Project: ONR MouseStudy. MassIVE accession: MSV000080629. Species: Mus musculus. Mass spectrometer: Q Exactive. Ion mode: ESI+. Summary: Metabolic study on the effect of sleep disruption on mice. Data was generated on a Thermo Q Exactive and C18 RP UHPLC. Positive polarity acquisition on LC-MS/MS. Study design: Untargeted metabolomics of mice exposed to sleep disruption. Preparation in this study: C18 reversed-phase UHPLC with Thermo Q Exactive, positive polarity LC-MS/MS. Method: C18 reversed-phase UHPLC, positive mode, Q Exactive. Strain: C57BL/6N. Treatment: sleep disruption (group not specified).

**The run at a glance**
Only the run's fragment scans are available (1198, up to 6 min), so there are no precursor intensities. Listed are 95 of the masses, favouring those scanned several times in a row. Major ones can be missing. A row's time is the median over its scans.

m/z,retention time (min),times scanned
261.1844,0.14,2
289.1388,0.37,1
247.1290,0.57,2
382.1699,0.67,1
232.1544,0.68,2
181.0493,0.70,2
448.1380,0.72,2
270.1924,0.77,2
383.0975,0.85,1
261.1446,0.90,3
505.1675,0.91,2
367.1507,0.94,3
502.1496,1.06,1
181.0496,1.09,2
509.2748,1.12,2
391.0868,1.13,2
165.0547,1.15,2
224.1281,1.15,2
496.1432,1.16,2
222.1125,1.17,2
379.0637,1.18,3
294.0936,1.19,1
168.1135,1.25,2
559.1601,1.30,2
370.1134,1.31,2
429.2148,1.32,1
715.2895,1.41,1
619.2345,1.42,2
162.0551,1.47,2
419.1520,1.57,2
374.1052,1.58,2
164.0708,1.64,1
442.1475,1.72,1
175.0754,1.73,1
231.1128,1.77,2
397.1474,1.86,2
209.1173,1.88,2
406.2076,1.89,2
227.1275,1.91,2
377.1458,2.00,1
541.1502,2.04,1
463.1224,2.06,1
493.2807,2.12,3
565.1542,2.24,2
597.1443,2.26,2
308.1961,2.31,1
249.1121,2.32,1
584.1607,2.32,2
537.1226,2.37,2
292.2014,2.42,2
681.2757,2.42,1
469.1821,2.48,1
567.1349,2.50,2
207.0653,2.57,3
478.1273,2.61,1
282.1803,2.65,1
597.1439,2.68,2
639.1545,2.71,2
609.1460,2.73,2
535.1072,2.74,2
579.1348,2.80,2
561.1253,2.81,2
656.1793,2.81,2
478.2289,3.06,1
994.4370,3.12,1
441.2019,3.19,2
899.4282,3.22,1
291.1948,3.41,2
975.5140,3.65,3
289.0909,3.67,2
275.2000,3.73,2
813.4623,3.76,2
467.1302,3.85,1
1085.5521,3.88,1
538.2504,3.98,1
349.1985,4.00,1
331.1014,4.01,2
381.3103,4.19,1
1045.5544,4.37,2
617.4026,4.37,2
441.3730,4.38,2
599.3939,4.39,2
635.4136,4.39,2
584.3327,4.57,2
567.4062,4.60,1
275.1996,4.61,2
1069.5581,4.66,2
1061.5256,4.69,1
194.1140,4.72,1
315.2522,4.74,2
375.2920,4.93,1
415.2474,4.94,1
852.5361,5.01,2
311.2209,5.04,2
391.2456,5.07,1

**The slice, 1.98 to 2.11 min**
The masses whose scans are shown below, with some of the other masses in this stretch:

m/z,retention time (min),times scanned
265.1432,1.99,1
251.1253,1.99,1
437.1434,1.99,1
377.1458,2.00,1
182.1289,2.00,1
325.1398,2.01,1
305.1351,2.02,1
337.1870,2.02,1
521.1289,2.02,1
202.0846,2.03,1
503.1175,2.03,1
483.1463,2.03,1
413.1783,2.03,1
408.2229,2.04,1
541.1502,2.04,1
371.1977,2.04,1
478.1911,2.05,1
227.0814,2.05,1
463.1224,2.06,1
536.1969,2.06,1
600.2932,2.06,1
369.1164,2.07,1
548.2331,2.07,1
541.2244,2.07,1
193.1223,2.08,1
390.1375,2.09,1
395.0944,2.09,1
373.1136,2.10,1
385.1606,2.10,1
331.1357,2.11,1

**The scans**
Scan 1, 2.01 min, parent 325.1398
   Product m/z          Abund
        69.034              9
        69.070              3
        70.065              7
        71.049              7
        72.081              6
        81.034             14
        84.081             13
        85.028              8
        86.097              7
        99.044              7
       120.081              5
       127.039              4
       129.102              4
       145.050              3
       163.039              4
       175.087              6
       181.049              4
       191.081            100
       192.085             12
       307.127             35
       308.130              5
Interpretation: [M+H]+ of C15H20N2O6, probably Quinoxalinedione + 2Methyl +, Cc1cc2[nH]c(=O)c(=O)n(CC(O)C(O)C(O)CO)c2cc1C. Confidence 0.80. Likely class: Diazanaphthalenes.
Possible structures for C15H20N2O6 [M+H]+ (probability): Quinoxalinedione + 2Methyl +, Cc1cc2[nH]c(=O)c(=O)n(CC(O)C(O)C(O)CO)c2cc1C (80%); not listed (20%)
Peak assignments: 307.127: C15H19N2O5+ (H2O lost); 191.081: C10H11N2O2+ (piece *n1c(=O)c(=O)[nH]c2cc(C)c(C)cc21); 175.087: C10H11N2O+; 129.102: C6H13N2O+; 120.081: C8H10N+; 99.044: C5H7O2+; 86.097: C5H12N+; 85.028: C4H5O2+; 84.081: C5H10N+; 81.034: C5H5O+; 72.081: C4H10N+; 71.049: C4H7O+; 70.065: C4H8N+; 69.034: C4H5O+

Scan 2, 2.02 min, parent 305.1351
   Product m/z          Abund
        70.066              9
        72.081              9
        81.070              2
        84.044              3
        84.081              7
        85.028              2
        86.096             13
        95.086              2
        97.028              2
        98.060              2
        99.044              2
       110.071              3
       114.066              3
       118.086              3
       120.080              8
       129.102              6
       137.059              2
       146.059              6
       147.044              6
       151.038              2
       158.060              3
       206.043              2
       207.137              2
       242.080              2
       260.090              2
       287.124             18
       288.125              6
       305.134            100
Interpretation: Mass differences fit H2O to 287.124. Ranked ion formulas (unconfirmed): C13H17N6O3+, score 0.80; C12H21N2O7+, score 0.20. Top candidate: [M+H]+ of C13H16N6O3. If C13H17N6O3+: assigned product ions: 287.124 C13H15N6O2+, 158.060 C10H8NO+, 151.038 C8H7O3+, 147.044 C9H7O2+, 146.059 C9H8NO+, 129.102 C6H13N2O+, 120.080 C8H10N+, 118.086 C5H12NO2+, 114.066 C4H8N3O+, 110.071 C5H8N3+, 99.044 C5H7O2+, 98.060 C5H8NO+, 97.028 C5H5O2+, 95.086 C7H11+, 86.096 C5H12N+, 85.028 C4H5O2+, 84.081 C5H10N+, 84.044 C4H6NO+, 81.070 C6H9+, 72.081 C4H10N+, 70.066 C4H8N+. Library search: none.

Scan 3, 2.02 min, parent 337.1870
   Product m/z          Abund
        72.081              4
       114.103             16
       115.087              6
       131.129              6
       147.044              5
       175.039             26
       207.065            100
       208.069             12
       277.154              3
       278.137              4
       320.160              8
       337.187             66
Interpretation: Tentatively Sinapoylagmatine, COc1cc(C=CC(=O)NCCCCN=C(N)N)cc(OC)c1O (C16H24N4O4, [M+H]+). Confidence 0.64. Likely class: Cinnamic acids and derivatives.
Possible structures for C16H24N4O4 [M+H]+ (probability): Sinapoylagmatine, COc1cc(C=CC(=O)NCCCCN=C(N)N)cc(OC)c1O (64%); not listed (36%)
Peak assignments: 337.187: C16H25N4O4+ precursor; 320.160: C16H22N3O4+ (NH3 lost); 207.065: C11H11O4+; 175.039: C10H7O3+; 147.044: C9H7O2+; 131.129: C5H15N4+; 115.087: C5H11N2O+; 114.103: C5H12N3+

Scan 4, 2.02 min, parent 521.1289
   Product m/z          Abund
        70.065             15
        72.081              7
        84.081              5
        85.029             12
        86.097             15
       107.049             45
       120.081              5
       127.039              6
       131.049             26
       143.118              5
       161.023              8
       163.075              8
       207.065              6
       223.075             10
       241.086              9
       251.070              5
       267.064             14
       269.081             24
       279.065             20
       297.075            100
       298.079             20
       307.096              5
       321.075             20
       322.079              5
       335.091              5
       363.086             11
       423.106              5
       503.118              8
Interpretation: Small ions: 107.049 C7H7O+, 86.097 C5H12N+, 85.029 C4H5O2+, 84.081 C5H10N+, 72.081 C4H10N+, 70.065 C4H8N+. Commonly read as 70.065 (proline immonium), though other structures fit. Ranked ion formulas (unconfirmed): C25H21N4O9+, score 0.09. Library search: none.

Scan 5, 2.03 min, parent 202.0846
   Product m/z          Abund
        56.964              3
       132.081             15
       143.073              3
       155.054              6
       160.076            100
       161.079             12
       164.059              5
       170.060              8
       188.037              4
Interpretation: Ion formula probably C12H12NO2+. Confidence 0.50.
Peak assignments: 170.060: C11H8NO+ (CH4O lost); 160.076: C10H10NO+ (C2H2O lost); 132.081: C9H10N+ (C3H2O2 lost)

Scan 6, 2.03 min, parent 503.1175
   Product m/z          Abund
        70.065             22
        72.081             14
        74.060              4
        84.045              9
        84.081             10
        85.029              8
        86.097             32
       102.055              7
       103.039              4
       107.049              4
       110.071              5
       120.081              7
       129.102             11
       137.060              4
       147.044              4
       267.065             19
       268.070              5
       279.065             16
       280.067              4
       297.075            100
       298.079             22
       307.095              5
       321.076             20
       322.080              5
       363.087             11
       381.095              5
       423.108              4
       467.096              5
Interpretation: Small ions: 120.081 C8H10N+, 110.071 C5H8N3+, 102.055 C4H8NO2+, 86.097 C5H12N+, 85.029 C4H5O2+, 84.081 C5H10N+, 84.045 C4H6NO+, 72.081 C4H10N+, 70.065 C4H8N+. Commonly read as 86.097 (leucine or isoleucine immonium), 70.065 (proline immonium), though other structures fit. No formula scored well. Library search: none.

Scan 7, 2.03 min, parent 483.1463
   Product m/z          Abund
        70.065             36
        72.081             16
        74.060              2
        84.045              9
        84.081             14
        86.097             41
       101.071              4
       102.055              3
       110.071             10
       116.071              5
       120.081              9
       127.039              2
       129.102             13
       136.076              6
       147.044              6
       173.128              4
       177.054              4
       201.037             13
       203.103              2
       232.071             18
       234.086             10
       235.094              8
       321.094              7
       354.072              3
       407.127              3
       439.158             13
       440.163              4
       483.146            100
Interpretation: Mass differences fit CO2 to 439.158, C6H10O5 to 321.094. Small ions: 129.102 C6H13N2O+, 120.081 C8H10N+, 116.071 C5H10NO2+, 110.071 C5H8N3+, 102.055 C4H8NO2+, 101.071 C4H9N2O+, 86.097 C5H12N+, 84.081 C5H10N+, 84.045 C4H6NO+, 74.060 C3H8NO+, 72.081 C4H10N+, 70.065 C4H8N+. Commonly read as 120.081 (phenylalanine immonium), 110.071 (histidine immonium), 86.097 (leucine or isoleucine immonium), though other structures fit. No formula scored well. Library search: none.

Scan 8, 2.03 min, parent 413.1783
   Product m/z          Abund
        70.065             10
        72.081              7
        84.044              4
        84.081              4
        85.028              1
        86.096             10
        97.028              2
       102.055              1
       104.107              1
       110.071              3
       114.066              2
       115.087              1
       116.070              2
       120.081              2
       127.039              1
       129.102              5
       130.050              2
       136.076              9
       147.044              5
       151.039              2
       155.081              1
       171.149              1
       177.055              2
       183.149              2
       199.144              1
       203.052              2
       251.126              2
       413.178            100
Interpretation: Mass differences fit C6H10O5 to 251.126. Small ions: 171.149 C9H19N2O+, 136.076 C8H10NO+, 130.050 C5H8NO3+, 129.102 C6H13N2O+, 120.081 C8H10N+, 116.070 C5H10NO2+, 115.087 C5H11N2O+, 114.066 C4H8N3O+, 110.071 C5H8N3+, 104.107 C5H14NO+, 102.055 C4H8NO2+, 86.096 C5H12N+, 85.028 C4H5O2+, 84.081 C5H10N+, 84.044 C4H6NO+, 72.081 C4H10N+, 70.065 C4H8N+. Commonly read as 136.076 (tyrosine immonium), 120.081 (phenylalanine immonium), 110.071 (histidine immonium), though other structures fit. Ranked ion formulas (unconfirmed): C16H25N6O7+, score 0.08. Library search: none.

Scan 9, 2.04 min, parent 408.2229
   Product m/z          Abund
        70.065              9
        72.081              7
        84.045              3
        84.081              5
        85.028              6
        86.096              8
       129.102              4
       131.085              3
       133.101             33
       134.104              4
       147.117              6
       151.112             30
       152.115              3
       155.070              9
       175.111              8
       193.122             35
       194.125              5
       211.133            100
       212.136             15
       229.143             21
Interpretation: Likely formula C18H30O9 ([M+NH4]+, ion C18H34NO9+). Confidence 0.98. Likely class: Fatty Acyls.
Possible structures for C18H30O9 [M+NH4]+ (probability): 11-hydroxy-9,10-dihydrojasmonic acid 11-glucoside, CC(CCCC1C(=O)CCC1CC(=O)O)OC1OC(CO)C(O)C(O)C1O (15%); not listed (85%)
Peak assignments: 229.143: C12H21O4+; 211.133: C12H19O3+; 193.122: C12H17O2+; 175.111: C12H15O+; 155.070: C8H11O3+; 151.112: C10H15O+; 147.117: C11H15+; 133.101: C10H13+; 85.028: C4H5O2+

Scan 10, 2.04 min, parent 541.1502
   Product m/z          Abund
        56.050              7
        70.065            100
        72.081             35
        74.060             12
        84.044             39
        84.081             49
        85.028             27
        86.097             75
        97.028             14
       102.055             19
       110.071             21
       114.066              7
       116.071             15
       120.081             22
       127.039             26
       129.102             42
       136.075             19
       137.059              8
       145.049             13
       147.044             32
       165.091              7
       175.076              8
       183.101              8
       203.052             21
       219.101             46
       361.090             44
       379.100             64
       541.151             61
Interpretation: Mass differences fit C6H10O5 to 379.100. Ranked ion formulas (unconfirmed): C19H29N2O16+, score 0.63. Top candidate: [M+H]+ of C19H28N2O16. If C19H29N2O16+: assigned ions: 379.100 C13H19N2O11+, 361.090 C13H17N2O10+, 219.101 C13H15O3+, 203.052 C3H11N2O8+, 183.101 C10H15O3+, 175.076 C11H11O2+, 165.091 C10H13O2+, 147.044 C9H7O2+, 145.049 C6H9O4+, 137.059 C8H9O2+, 136.075 C8H10NO+, 129.102 C6H13N2O+, 120.081 C8H10N+, 116.071 C5H10NO2+, 102.055 C4H8NO2+, 97.028 C5H5O2+, 86.097 C5H12N+, 85.028 C4H5O2+, 84.081 C5H10N+, 84.044 C4H6NO+, 74.060 C3H8NO+, 72.081 C4H10N+, 70.065 C4H8N+, 56.050 C3H6N+. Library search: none.

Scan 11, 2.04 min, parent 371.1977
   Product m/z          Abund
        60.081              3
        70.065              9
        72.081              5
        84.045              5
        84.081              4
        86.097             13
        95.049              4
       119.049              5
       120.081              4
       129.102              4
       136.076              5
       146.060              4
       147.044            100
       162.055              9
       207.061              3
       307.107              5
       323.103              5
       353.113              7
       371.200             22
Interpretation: Small ions: 86.097 C5H12N+, 72.081 C4H10N+, 70.065 C4H8N+. Ranked ion formulas (unconfirmed): C21H27N2O4+, score 0.11. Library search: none.

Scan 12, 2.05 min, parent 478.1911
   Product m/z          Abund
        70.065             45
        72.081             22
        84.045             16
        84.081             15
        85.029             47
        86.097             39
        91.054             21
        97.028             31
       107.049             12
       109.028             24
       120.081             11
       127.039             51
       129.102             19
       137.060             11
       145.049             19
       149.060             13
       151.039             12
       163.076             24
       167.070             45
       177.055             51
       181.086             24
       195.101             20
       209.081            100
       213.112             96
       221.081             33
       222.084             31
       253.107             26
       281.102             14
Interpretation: Ion formula probably C20H32NO12+. This scan alone may not settle the call. Confidence 0.86.
Peak assignments: 281.102: C14H17O6+; 253.107: C13H17O5+; 221.081: C12H13O4+; 213.112: C11H17O4+; 209.081: C11H13O4+; 195.101: C11H15O3+; 181.086: C10H13O3+; 177.055: C10H9O3+; 167.070: C9H11O3+; 163.076: C10H11O2+; 151.039: C8H7O3+; 149.060: C9H9O2+; 145.049: C6H9O4+; 137.060: C8H9O2+; 109.028: C6H5O2+; 107.049: C7H7O+; 97.028: C5H5O2+; 91.054: C7H7+; 85.029: C4H5O2+

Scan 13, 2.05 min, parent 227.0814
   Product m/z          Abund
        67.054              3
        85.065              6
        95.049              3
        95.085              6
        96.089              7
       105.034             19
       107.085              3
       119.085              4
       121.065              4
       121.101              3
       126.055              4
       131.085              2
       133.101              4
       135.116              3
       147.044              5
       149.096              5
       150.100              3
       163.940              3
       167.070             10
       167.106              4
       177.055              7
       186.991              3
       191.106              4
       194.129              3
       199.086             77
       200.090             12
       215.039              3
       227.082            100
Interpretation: Likely formula C13H10N2O2 ([M+H]+, ion C13H11N2O2+). Confidence 0.80.
Peak assignments: 227.082: C13H11N2O2+ precursor; 199.086: C12H11N2O+ (CO lost); 147.044: C9H7O2+ (C4H4N2 lost); 105.034: C7H5O+; 95.049: C6H7O+

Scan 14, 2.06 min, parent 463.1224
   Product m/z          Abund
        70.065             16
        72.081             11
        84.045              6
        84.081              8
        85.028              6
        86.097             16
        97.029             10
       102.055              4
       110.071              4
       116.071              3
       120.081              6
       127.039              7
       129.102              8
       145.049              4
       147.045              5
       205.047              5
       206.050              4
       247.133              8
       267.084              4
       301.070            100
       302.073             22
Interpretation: Mass differences fit C6H10O5 to 301.070. Small ions: 129.102 C6H13N2O+, 120.081 C8H10N+, 97.029 C5H5O2+, 86.097 C5H12N+, 85.028 C4H5O2+, 84.081 C5H10N+, 84.045 C4H6NO+, 72.081 C4H10N+, 70.065 C4H8N+. Commonly read as 86.097 (leucine or isoleucine immonium), 70.065 (proline immonium), though other structures fit. Ranked ion formulas (unconfirmed): C16H24N4O10P+, score 0.22. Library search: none.

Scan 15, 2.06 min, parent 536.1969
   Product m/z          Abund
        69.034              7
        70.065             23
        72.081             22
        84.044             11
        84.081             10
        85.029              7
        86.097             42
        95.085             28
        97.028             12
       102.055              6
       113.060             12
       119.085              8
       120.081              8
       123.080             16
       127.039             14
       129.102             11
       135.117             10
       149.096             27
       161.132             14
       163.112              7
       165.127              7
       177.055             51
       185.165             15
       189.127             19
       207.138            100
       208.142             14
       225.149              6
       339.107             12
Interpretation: Composition C22H34NO14+; not identified further. Confidence 0.99.
Peak assignments: 339.107: C16H19O8+; 225.149: C13H21O3+; 207.138: C13H19O2+; 189.127: C13H17O+; 177.055: C10H9O3+; 165.127: C11H17O+; 163.112: C11H15O+; 161.132: C12H17+; 149.096: C10H13O+; 135.117: C10H15+; 123.080: C8H11O+; 119.085: C9H11+; 113.060: C6H9O2+; 97.028: C5H5O2+; 95.085: C7H11+; 85.029: C4H5O2+; 69.034: C4H5O+

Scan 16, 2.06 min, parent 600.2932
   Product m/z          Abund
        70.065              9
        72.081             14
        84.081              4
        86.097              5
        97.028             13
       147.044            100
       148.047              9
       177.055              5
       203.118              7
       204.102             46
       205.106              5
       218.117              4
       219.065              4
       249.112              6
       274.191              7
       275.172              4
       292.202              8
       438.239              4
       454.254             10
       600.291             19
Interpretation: Likely formula C31H41N3O9 ([M+H]+, ion C31H42N3O9+). Confidence 0.72.
Peak assignments: 600.291: C31H42N3O9+ precursor; 454.254: C22H36N3O7+; 292.202: C16H26N3O2+; 274.191: C16H24N3O+; 249.112: C14H17O4+; 219.065: C12H11O4+; 204.102: C12H14NO2+; 203.118: C12H15N2O+; 177.055: C10H9O3+; 147.044: C9H7O2+; 97.028: C5H5O2+; 86.097: C5H12N+; 84.081: C5H10N+; 72.081: C4H10N+; 70.065: C4H8N+

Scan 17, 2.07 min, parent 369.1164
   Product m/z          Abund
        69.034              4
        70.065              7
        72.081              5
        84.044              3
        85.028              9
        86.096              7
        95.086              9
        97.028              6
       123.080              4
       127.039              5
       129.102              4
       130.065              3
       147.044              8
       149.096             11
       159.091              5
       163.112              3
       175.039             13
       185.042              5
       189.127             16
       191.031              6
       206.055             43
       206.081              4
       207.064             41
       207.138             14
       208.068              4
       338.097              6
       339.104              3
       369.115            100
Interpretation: Mass differences fit C6H10O5 to 207.064. Small ions: 163.112 C11H15O+, 159.091 C10H11N2+, 149.096 C10H13O+, 130.065 C9H8N+, 129.102 C6H13N2O+, 97.028 C5H5O2+, 95.086 C7H11+, 86.096 C5H12N+, 85.028 C4H5O2+, 84.044 C4H6NO+, 72.081 C4H10N+, 70.065 C4H8N+, 69.034 C4H5O+. Commonly read as 86.096 (leucine or isoleucine immonium), 70.065 (proline immonium), though other structures fit. Ranked ion formulas (unconfirmed): C11H22N4O8P+, score 0.12. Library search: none.

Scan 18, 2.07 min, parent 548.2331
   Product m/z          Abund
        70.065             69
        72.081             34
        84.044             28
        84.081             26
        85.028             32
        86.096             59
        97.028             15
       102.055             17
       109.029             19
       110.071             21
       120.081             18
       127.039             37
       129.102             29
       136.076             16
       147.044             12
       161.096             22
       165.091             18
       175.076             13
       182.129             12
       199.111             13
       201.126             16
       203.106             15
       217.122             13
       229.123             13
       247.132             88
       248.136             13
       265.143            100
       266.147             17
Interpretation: Composition C24H38NO13+; not identified further. Confidence 0.99.
Peak assignments: 265.143: C15H21O4+; 247.132: C15H19O3+; 229.123: C15H17O2+; 217.122: C14H17O2+; 203.106: C13H15O2+; 199.111: C14H15O+; 175.076: C11H11O2+; 165.091: C10H13O2+; 161.096: C11H13O+; 147.044: C9H7O2+; 109.029: C6H5O2+; 97.028: C5H5O2+; 85.028: C4H5O2+

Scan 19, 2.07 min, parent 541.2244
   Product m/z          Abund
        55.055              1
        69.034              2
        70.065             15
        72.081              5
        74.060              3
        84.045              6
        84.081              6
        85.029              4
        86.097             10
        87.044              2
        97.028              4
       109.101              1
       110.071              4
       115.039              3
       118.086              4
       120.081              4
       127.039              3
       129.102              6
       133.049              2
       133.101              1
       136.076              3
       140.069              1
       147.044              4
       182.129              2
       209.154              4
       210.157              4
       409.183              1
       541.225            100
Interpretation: Small ions: 133.101 C10H13+, 120.081 C8H10N+, 118.086 C5H12NO2+, 115.039 C5H7O3+, 109.101 C8H13+, 97.028 C5H5O2+, 87.044 C4H7O2+, 86.097 C5H12N+, 85.029 C4H5O2+, 84.081 C5H10N+, 84.045 C4H6NO+, 74.060 C3H8NO+, 72.081 C4H10N+, 70.065 C4H8N+, 69.034 C4H5O+, 55.055 C4H7+. Commonly read as 120.081 (phenylalanine immonium), 86.097 (leucine or isoleucine immonium), 84.081 (lysine or pipecolate immonium), though other structures fit. No formula scored well. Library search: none.

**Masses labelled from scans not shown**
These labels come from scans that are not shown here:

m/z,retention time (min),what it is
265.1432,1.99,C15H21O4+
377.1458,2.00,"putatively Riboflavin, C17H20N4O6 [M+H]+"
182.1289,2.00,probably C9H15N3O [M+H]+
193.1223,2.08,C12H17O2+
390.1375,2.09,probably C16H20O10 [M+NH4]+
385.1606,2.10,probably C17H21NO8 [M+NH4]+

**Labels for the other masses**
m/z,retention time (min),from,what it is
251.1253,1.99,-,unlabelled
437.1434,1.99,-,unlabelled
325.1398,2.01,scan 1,"likely Quinoxalinedione + 2Methyl +, C15H20N2O6 [M+H]+"
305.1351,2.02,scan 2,unlabelled
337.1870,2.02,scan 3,"tentatively Sinapoylagmatine, C16H24N4O4 [M+H]+"
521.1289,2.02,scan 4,unlabelled
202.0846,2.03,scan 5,tentatively C12H12NO2+
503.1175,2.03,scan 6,unlabelled
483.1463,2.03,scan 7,unlabelled
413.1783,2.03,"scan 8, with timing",probably [M+Na]+ of the molecule that gives 408.2229 (C18H30O9)
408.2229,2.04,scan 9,probably C18H30O9 [M+NH4]+
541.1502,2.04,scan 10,unlabelled
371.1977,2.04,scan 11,unlabelled
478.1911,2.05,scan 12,tentatively C20H32NO12+
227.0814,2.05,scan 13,probably C13H10N2O2 [M+H]+
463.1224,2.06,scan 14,unlabelled
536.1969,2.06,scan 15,C22H34NO14+
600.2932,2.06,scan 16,probably C31H41N3O9 [M+H]+
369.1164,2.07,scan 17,unlabelled
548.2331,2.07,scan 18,C24H38NO13+
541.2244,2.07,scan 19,unlabelled
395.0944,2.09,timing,probably [M+Na]+ of the molecule that gives 390.1375 (C16H20O10)
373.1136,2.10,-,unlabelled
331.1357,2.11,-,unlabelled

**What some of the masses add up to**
- At 2.04 min, 2 masses probably come from one molecule, C18H30O9: 408.2229 [M+NH4]+ and 413.1783 [M+Na]+.
- At 2.09 min, 2 masses probably come from one molecule, C16H20O10: 390.1375 [M+NH4]+ and 395.0944 [M+Na]+.